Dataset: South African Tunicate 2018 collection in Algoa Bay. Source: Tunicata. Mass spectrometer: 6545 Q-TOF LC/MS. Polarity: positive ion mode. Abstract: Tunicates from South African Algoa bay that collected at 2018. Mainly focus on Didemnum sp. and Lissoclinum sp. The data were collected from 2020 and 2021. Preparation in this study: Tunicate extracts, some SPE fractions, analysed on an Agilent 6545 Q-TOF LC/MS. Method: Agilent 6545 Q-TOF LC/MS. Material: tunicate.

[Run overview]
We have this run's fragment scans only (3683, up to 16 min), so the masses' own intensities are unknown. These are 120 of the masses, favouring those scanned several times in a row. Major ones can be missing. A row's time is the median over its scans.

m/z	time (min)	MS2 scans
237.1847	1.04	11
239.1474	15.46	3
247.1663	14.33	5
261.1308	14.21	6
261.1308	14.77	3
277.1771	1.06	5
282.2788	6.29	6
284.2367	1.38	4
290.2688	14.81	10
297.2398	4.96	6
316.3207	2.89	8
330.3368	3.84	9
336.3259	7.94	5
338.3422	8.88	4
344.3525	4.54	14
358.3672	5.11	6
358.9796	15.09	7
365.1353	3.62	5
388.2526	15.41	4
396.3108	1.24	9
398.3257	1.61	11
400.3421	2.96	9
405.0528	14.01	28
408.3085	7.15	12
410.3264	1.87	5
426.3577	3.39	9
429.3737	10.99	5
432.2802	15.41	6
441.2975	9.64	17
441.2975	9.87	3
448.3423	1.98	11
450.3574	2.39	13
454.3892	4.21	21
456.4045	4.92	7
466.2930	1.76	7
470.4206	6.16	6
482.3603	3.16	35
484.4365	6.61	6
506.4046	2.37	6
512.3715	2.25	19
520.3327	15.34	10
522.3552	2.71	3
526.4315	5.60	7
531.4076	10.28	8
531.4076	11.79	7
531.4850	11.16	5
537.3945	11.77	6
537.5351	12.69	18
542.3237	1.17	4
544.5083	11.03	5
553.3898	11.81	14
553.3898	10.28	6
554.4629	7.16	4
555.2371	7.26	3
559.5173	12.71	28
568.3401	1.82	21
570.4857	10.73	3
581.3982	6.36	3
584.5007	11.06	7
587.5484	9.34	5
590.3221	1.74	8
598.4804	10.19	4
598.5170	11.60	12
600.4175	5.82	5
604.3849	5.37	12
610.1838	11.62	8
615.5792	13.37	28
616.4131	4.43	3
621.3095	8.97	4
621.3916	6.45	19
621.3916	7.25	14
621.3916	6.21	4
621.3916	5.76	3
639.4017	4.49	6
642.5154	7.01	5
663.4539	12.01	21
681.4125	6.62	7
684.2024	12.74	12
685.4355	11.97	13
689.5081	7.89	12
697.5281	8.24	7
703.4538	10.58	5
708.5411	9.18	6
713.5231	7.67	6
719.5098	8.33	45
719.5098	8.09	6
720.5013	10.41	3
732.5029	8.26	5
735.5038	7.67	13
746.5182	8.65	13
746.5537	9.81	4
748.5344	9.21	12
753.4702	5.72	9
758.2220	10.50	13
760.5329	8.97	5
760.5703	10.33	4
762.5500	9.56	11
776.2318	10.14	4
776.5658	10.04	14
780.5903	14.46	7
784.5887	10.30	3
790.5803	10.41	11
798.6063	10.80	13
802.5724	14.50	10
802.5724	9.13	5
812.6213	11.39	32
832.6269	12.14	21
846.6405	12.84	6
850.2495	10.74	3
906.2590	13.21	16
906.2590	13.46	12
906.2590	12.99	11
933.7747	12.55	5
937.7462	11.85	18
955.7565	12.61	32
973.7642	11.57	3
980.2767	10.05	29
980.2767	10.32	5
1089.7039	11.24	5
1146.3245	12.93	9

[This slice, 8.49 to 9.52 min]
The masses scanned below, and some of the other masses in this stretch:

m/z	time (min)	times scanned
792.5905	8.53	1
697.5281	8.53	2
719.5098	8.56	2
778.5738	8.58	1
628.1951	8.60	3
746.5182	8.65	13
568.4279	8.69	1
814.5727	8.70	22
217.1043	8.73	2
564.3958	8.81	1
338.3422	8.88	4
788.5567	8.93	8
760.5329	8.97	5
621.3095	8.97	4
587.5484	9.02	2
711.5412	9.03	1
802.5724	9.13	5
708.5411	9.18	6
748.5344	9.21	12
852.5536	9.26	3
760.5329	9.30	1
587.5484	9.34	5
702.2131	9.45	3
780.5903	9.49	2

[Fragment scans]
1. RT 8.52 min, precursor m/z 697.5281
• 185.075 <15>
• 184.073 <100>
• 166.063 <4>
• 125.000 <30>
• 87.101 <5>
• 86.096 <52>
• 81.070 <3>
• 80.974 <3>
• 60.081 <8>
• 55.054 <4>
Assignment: Ion C39H74N2O6P+, likely [M+H]+ of C39H73N2O6P; structure open. Estimated probability 0.75.
Peaks: m/z 184.073 C5H15NO4P+ | m/z 125.000 C2H6O4P+ | m/z 86.096 C5H12N+ | m/z 60.081 C3H10N+ | m/z 55.054 C4H7+

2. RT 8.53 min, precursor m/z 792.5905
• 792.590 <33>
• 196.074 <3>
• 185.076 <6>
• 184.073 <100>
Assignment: Ion C46H83NO7P+, likely [M+H]+ of C46H82NO7P; structure open. Estimated probability 0.87. Class: Glycerophospholipids.
Peaks: m/z 792.590 C46H83NO7P+ precursor | m/z 184.073 C5H15NO4P+

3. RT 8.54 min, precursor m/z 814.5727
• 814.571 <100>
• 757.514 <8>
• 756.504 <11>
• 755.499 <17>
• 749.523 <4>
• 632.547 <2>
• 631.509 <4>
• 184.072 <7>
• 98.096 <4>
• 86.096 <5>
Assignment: Probably PC O-38:6, C46H82NO7P, as [M+Na]+. Estimated probability 0.73.
Peaks: m/z 814.571 C46H82NNaO7P+ precursor | m/z 757.514 C43H75NaO7P+ | m/z 756.504 C43H74NaO7P+• | m/z 755.499 C43H73NaO7P+ | m/z 98.096 C6H12N+ | m/z 86.096 C5H12N+

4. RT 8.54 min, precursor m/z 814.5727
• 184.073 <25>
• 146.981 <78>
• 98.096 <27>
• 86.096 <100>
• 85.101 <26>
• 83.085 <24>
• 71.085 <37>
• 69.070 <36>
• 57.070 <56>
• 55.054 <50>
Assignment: Probably PC O-38:6, C46H82NO7P, as [M+Na]+. This scan alone may not settle the call. Estimated probability 0.73.
Peaks: m/z 146.981 C2H5NaO4P+ | m/z 98.096 C6H12N+ | m/z 86.096 C5H12N+ | m/z 85.101 C6H13+ | m/z 83.085 C6H11+ | m/z 71.085 C5H11+ | m/z 69.070 C5H9+ | m/z 57.070 C4H9+ | m/z 55.054 C4H7+

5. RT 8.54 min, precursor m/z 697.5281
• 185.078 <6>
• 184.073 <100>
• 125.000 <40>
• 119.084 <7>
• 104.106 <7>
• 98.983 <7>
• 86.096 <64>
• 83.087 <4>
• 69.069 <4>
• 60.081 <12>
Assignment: Ion C39H74N2O6P+, likely [M+H]+ of C39H73N2O6P; structure open. Estimated probability 0.75.
Peaks: m/z 184.073 C5H15NO4P+ | m/z 125.000 C2H6O4P+ | m/z 119.084 C9H11+ | m/z 86.096 C5H12N+ | m/z 69.069 C5H9+ | m/z 60.081 C3H10N+

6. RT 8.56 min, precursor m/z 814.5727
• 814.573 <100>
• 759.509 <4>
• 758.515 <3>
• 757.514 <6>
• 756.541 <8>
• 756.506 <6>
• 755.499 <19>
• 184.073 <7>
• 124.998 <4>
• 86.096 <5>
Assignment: Probably PC O-38:6, C46H82NO7P, as [M+Na]+. Estimated probability 0.72.
Peaks: m/z 814.573 C46H82NNaO7P+ precursor | m/z 757.514 C43H75NaO7P+ | m/z 756.506 C43H74NaO7P+• | m/z 755.499 C43H73NaO7P+ | m/z 86.096 C5H12N+

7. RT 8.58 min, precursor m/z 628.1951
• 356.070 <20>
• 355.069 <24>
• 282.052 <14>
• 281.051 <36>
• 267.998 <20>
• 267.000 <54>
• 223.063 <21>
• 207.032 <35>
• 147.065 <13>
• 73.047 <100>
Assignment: Formula: undetermined. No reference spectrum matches.

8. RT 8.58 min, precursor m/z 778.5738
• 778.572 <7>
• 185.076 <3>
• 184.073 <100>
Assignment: Ion C45H81NO7P+, likely [M+H]+ of C45H80NO7P; structure open. Estimated probability 0.72. Class: Glycerophospholipids.
Peaks: m/z 778.572 C45H81NO7P+ precursor | m/z 184.073 C5H15NO4P+

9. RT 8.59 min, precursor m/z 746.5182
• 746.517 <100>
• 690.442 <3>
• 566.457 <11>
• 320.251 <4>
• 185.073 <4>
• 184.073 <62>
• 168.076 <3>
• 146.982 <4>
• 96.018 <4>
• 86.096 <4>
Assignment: Neutral losses: C6H12O6 to 566.457. Low-mass fragments fit 168.076 C7H10N3O2+, 86.096 C5H12N+. Formula: undetermined. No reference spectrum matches.

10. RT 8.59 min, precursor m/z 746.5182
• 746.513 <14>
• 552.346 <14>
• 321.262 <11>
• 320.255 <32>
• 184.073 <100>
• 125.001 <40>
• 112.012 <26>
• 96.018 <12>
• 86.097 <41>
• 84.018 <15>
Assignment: Low-mass fragments fit 86.097 C5H12N+. Formula: undetermined. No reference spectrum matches.

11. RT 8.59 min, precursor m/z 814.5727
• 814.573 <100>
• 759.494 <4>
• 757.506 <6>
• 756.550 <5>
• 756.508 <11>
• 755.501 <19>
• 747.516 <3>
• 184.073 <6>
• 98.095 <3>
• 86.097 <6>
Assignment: Probably PC O-38:6, C46H82NO7P, as [M+Na]+. Estimated probability 0.74.
Peaks: m/z 814.573 C46H82NNaO7P+ precursor | m/z 756.508 C43H74NaO7P+• | m/z 755.501 C43H73NaO7P+ | m/z 86.097 C5H12N+

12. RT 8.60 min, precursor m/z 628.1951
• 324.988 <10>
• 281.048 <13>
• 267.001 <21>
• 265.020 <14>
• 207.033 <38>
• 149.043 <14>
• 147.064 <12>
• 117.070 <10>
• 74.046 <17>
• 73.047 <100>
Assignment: Likely siloxane background ion. Estimated probability 0.95.

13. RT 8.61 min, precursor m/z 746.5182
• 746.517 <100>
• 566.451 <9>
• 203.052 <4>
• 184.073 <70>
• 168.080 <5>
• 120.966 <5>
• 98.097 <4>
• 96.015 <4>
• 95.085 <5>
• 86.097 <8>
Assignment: Low-mass fragments fit 98.097 C6H12N+, 95.085 C7H11+, 86.097 C5H12N+. Formula: undetermined. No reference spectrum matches.

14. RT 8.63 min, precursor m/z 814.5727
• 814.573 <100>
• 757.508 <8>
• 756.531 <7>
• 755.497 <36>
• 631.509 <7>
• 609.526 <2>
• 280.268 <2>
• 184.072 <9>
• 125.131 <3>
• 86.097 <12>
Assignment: Ion C46H82NNaO7P+, likely [M+Na]+ of C46H82NO7P; structure open. Estimated probability 0.74. Class: Glycerophospholipids.
Peaks: m/z 814.573 C46H82NNaO7P+ precursor | m/z 755.497 C43H73NaO7P+ | m/z 609.526 C41H69O3+ | m/z 125.131 C9H17+ | m/z 86.097 C5H12N+

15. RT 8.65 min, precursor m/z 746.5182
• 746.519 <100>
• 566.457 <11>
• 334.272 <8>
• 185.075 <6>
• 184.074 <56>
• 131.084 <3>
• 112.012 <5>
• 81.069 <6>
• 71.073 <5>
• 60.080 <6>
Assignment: Neutral losses: C6H12O6 to 566.457. Low-mass fragments fit 81.069 C6H9+, 60.080 C3H10N+. Formula: undetermined. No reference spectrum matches.

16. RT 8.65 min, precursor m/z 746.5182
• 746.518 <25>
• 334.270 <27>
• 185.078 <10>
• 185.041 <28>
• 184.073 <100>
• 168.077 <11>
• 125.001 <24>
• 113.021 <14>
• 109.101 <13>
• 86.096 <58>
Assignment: Low-mass fragments fit 109.101 C8H13+, 86.096 C5H12N+. Formula: undetermined. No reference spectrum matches.

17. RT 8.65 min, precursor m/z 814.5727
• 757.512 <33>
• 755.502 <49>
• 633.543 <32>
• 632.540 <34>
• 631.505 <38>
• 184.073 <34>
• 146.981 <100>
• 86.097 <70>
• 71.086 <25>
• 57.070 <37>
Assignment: Ion C46H82NNaO7P+, likely [M+Na]+ of C46H82NO7P; structure open. Estimated probability 0.81. Class: Glycerophospholipids.
Peaks: m/z 757.512 C43H75NaO7P+ | m/z 755.502 C43H73NaO7P+ | m/z 146.981 C2H5NaO4P+ | m/z 86.097 C5H12N+ | m/z 71.086 C5H11+ | m/z 57.070 C4H9+

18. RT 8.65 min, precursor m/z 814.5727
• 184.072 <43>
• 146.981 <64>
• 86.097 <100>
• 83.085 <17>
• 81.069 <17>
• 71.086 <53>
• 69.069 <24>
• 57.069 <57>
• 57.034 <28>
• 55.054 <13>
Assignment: Probably PC O-38:6, C46H82NO7P, as [M+Na]+. This scan alone may not settle the call. Estimated probability 0.72.
Peaks: m/z 146.981 C2H5NaO4P+ | m/z 86.097 C5H12N+ | m/z 83.085 C6H11+ | m/z 81.069 C6H9+ | m/z 71.086 C5H11+ | m/z 57.069 C4H9+ | m/z 57.034 C3H5O+ | m/z 55.054 C4H7+

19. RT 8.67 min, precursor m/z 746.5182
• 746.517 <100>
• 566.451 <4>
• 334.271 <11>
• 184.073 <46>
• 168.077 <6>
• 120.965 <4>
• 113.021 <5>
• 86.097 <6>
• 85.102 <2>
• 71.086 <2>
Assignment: Low-mass fragments fit 86.097 C5H12N+, 71.086 C5H11+. Formula: undetermined. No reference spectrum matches.

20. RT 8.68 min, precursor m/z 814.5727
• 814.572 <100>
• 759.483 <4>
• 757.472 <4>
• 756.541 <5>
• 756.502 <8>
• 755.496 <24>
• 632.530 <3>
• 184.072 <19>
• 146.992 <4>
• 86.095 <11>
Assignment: Tentative composition C46H82NNaO7P+. Estimated probability 0.57. Class: Glycerophospholipids.
Peaks: m/z 814.572 C46H82NNaO7P+ precursor | m/z 755.496 C43H73NaO7P+

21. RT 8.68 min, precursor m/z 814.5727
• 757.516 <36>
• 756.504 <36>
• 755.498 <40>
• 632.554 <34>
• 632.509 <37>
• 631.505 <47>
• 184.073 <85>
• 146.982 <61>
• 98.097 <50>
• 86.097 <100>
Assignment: Tentative composition C46H82NNaO7P+. Estimated probability 0.57. Class: Glycerophospholipids.
Peaks: m/z 757.516 C43H75NaO7P+ | m/z 756.504 C43H74NaO7P+• | m/z 755.498 C43H73NaO7P+ | m/z 146.982 C2H5NaO4P+ | m/z 98.097 C6H12N+ | m/z 86.097 C5H12N+

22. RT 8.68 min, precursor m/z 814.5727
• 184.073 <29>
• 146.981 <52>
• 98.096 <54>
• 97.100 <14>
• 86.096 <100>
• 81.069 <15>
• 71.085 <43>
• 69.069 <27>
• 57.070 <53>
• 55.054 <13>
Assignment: Tentatively the lipid PC O-38:6 (C46H82NO7P, [M+Na]+). This scan alone may not settle the call. Estimated probability 0.66.
Peaks: m/z 146.981 C2H5NaO4P+ | m/z 98.096 C6H12N+ | m/z 97.100 C7H13+ | m/z 86.096 C5H12N+ | m/z 81.069 C6H9+ | m/z 71.085 C5H11+ | m/z 69.069 C5H9+ | m/z 57.070 C4H9+ | m/z 55.054 C4H7+

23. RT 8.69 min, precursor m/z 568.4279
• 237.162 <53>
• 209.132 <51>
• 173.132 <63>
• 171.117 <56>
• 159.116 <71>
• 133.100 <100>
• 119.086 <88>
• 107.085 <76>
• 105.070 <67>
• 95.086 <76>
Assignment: Low-mass fragments fit 173.132 C13H17+, 171.117 C13H15+, 159.116 C12H15+, 133.100 C10H13+, 119.086 C9H11+, 107.085 C8H11+, 105.070 C8H9+, 95.086 C7H11+. Formula: undetermined. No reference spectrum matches.

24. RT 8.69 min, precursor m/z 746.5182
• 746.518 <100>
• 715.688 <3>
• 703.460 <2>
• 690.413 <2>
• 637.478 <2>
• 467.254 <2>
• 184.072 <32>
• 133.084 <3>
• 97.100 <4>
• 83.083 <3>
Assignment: Low-mass fragments fit 97.100 C7H13+. Formula: undetermined. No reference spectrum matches.

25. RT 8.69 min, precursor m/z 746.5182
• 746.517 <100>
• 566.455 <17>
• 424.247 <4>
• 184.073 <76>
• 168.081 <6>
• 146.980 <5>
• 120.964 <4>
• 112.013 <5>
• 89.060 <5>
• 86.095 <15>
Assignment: Neutral losses: C6H12O6 to 566.455. Low-mass fragments fit 89.060 C4H9O2+. Formula: undetermined. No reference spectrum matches.

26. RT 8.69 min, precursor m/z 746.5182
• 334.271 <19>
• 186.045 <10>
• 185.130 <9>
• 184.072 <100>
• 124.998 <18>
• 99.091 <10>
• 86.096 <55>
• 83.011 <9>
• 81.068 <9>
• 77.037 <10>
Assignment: Low-mass fragments fit 99.091 C5H11N2+, 86.096 C5H12N+. Formula: undetermined. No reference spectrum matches.

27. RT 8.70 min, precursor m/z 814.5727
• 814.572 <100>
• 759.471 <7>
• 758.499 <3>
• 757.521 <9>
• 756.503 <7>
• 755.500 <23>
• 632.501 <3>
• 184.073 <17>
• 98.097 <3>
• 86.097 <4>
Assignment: Probably PC O-38:6, C46H82NO7P, as [M+Na]+. Estimated probability 0.73.
Peaks: m/z 814.572 C46H82NNaO7P+ precursor | m/z 755.500 C43H73NaO7P+ | m/z 98.097 C6H12N+ | m/z 86.097 C5H12N+

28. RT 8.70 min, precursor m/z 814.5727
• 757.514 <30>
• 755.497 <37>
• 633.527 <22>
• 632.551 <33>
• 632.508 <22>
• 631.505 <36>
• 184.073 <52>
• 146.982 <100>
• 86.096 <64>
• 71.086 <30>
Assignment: Ion C46H82NNaO7P+, likely [M+Na]+ of C46H82NO7P; structure open. Estimated probability 0.75. Class: Glycerophospholipids.
Peaks: m/z 757.514 C43H75NaO7P+ | m/z 755.497 C43H73NaO7P+ | m/z 633.527 C43H69O3+ | m/z 146.982 C2H5NaO4P+ | m/z 86.096 C5H12N+ | m/z 71.086 C5H11+

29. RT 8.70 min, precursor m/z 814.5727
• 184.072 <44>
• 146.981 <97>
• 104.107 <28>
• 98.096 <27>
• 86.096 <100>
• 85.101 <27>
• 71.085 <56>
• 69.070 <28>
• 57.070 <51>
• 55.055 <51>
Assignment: Tentatively the lipid PC O-38:6 (C46H82NO7P, [M+Na]+). This scan alone may not settle the call. Estimated probability 0.69.
Peaks: m/z 146.981 C2H5NaO4P+ | m/z 104.107 C5H14NO+ | m/z 98.096 C6H12N+ | m/z 86.096 C5H12N+ | m/z 85.101 C6H13+ | m/z 71.085 C5H11+ | m/z 69.070 C5H9+ | m/z 57.070 C4H9+ | m/z 55.055 C4H7+

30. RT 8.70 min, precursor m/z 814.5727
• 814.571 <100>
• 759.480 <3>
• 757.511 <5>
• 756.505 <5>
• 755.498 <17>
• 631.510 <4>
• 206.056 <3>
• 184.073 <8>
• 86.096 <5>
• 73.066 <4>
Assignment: Tentatively the lipid PC O-38:6 (C46H82NO7P, [M+Na]+). Estimated probability 0.64.
Peaks: m/z 814.571 C46H82NNaO7P+ precursor | m/z 757.511 C43H75NaO7P+ | m/z 756.505 C43H74NaO7P+• | m/z 755.498 C43H73NaO7P+ | m/z 631.510 C43H67O3+ | m/z 86.096 C5H12N+ | m/z 73.066 C4H9O+

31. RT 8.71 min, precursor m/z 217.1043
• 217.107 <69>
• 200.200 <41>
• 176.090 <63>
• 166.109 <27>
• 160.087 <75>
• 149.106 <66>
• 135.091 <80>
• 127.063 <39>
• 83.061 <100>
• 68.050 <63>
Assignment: Low-mass fragments fit 135.091 C8H11N2+, 68.050 C4H6N+. Formula: undetermined. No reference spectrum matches.

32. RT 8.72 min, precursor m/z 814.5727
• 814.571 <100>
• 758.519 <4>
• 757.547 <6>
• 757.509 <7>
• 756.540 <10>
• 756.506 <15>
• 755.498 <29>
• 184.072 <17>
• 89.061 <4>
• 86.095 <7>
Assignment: Ion C46H82NNaO7P+, likely [M+Na]+ of C46H82NO7P; structure open. Estimated probability 0.85. Class: Glycerophospholipids.
Peaks: m/z 814.571 C46H82NNaO7P+ precursor | m/z 758.519 C43H76NaO7P+• | m/z 757.547 C44H79NaO6P+ | m/z 756.540 C44H78NaO6P+• | m/z 756.506 C43H74NaO7P+• | m/z 755.498 C43H73NaO7P+

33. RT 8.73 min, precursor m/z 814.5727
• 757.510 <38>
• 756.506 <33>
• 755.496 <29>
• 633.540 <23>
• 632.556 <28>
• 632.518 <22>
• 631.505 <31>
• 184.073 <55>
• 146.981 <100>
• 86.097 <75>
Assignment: Ion C46H82NNaO7P+, likely [M+Na]+ of C46H82NO7P; structure open. Estimated probability 0.74. Class: Glycerophospholipids.
Peaks: m/z 757.510 C43H75NaO7P+ | m/z 756.506 C43H74NaO7P+• | m/z 755.496 C43H73NaO7P+ | m/z 146.981 C2H5NaO4P+ | m/z 86.097 C5H12N+

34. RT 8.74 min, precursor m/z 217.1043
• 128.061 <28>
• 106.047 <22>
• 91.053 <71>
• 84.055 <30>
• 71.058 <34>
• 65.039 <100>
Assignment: Low-mass fragments fit 91.053 C7H7+, 84.055 C3H6N3+, 65.039 C5H5+. Possible markers: 91.053 (benzyl or tropylium). Formula: undetermined. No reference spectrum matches.

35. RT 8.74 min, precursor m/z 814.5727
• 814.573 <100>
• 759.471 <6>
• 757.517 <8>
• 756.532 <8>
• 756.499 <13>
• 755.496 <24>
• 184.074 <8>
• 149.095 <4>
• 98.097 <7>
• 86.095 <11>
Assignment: Composition C46H82NNaO7P+; not identified further. This scan alone may not settle the call.

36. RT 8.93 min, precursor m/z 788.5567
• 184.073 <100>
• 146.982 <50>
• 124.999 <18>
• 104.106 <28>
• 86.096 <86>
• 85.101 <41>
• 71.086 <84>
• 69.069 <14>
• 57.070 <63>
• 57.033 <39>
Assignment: Composition C44H80NNaO7P+; not identified further. Estimated probability 0.91. Class: Glycerophospholipids.
Peaks: m/z 146.982 C2H5NaO4P+ | m/z 86.096 C5H12N+ | m/z 85.101 C6H13+ | m/z 71.086 C5H11+ | m/z 69.069 C5H9+ | m/z 57.070 C4H9+ | m/z 57.033 C3H5O+

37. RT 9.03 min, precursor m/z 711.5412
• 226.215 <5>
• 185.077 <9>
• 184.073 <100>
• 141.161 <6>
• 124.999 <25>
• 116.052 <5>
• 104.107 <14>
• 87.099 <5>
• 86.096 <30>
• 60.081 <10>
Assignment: Tentatively the lipid SM 35:4;O2 (C40H75N2O6P, [M+H]+). This scan alone may not settle the call. Estimated probability 0.55.
Peaks: m/z 184.073 C5H15NO4P+ | m/z 104.107 C5H14NO+ | m/z 86.096 C5H12N+ | m/z 60.081 C3H10N+

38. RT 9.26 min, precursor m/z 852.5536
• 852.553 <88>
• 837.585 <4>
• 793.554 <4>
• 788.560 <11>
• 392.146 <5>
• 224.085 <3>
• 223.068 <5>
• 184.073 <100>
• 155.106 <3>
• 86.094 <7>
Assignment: Fragments are those of a phosphatidylcholine. Mass fits PC 42:11, C50H78NO8P, as [M+H]+. Sum composition; the individual chains are not resolved.
Peaks: m/z 852.553 C50H79NO8P+ precursor | m/z 793.554 C49H78O6P+ | m/z 392.146 C16H27NO8P+ | m/z 184.073 C5H15NO4P+

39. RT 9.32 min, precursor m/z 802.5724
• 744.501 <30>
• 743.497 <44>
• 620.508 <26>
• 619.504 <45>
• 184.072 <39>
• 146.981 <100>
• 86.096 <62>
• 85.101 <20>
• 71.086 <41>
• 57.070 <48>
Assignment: Tentative composition C45H82NNaO7P+. Estimated probability 0.53.
Peaks: m/z 743.497 C42H73NaO7P+ | m/z 146.981 C2H5NaO4P+ | m/z 86.096 C5H12N+ | m/z 85.101 C6H13+ | m/z 71.086 C5H11+ | m/z 57.070 C4H9+

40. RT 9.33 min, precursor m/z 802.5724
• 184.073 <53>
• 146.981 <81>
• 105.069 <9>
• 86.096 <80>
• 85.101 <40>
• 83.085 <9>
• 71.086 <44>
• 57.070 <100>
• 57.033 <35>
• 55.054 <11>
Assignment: Low-mass fragments fit 86.096 C5H12N+, 85.101 C6H13+, 83.085 C6H11+, 71.086 C5H11+, 57.070 C4H9+, 57.033 C3H5O+, 55.054 C4H7+. Formula: undetermined. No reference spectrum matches.

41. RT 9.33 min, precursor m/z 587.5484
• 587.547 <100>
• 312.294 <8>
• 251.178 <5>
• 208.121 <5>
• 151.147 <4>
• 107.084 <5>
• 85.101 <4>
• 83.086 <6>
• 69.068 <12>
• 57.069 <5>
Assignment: Low-mass fragments fit 151.147 C11H19+, 85.101 C6H13+, 83.086 C6H11+. Formula: undetermined. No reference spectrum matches.

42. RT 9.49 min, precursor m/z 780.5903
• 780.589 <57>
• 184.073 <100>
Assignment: Composition C45H83NO7P+; not identified further. Estimated probability 0.99. Class: Glycerophospholipids.
Peaks: m/z 780.589 C45H83NO7P+ precursor | m/z 184.073 C5H15NO4P+

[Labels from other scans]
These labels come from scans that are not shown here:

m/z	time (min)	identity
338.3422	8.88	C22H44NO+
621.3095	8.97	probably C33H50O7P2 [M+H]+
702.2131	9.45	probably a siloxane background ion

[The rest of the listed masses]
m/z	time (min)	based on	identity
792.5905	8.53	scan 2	probably C46H82NO7P [M+H]+
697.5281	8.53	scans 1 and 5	probably C39H73N2O6P [M+H]+
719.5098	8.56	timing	probably [M+Na]+ of the molecule that gives 697.5281 (C39H73N2O6P)
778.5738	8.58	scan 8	probably C45H80NO7P [M+H]+
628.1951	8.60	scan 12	probably a siloxane background ion
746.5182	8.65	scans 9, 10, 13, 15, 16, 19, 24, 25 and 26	no label
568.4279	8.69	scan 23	no label
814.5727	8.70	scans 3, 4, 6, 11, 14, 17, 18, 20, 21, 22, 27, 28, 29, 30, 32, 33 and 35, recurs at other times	likely PC O-38:6, C46H82NO7P [M+Na]+ (perhaps background, or a peak's tail)
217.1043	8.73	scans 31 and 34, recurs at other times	no label (perhaps background, or a peak's tail)
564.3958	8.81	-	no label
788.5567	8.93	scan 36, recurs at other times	C44H80NNaO7P+ (perhaps background, or a peak's tail)
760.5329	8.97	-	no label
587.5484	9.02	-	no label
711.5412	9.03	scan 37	tentatively SM 35:4;O2, C40H75N2O6P [M+H]+
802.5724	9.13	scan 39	tentatively C45H82NNaO7P+
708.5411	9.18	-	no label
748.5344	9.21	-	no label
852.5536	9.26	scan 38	PC 42:11, C50H78NO8P [M+H]+
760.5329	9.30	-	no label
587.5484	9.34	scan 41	no label
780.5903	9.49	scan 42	C45H83NO7P+

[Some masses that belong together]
- At 8.53 min, 2 masses probably come from one molecule, C39H73N2O6P: 697.5281 [M+H]+ and 719.5098 [M+Na]+.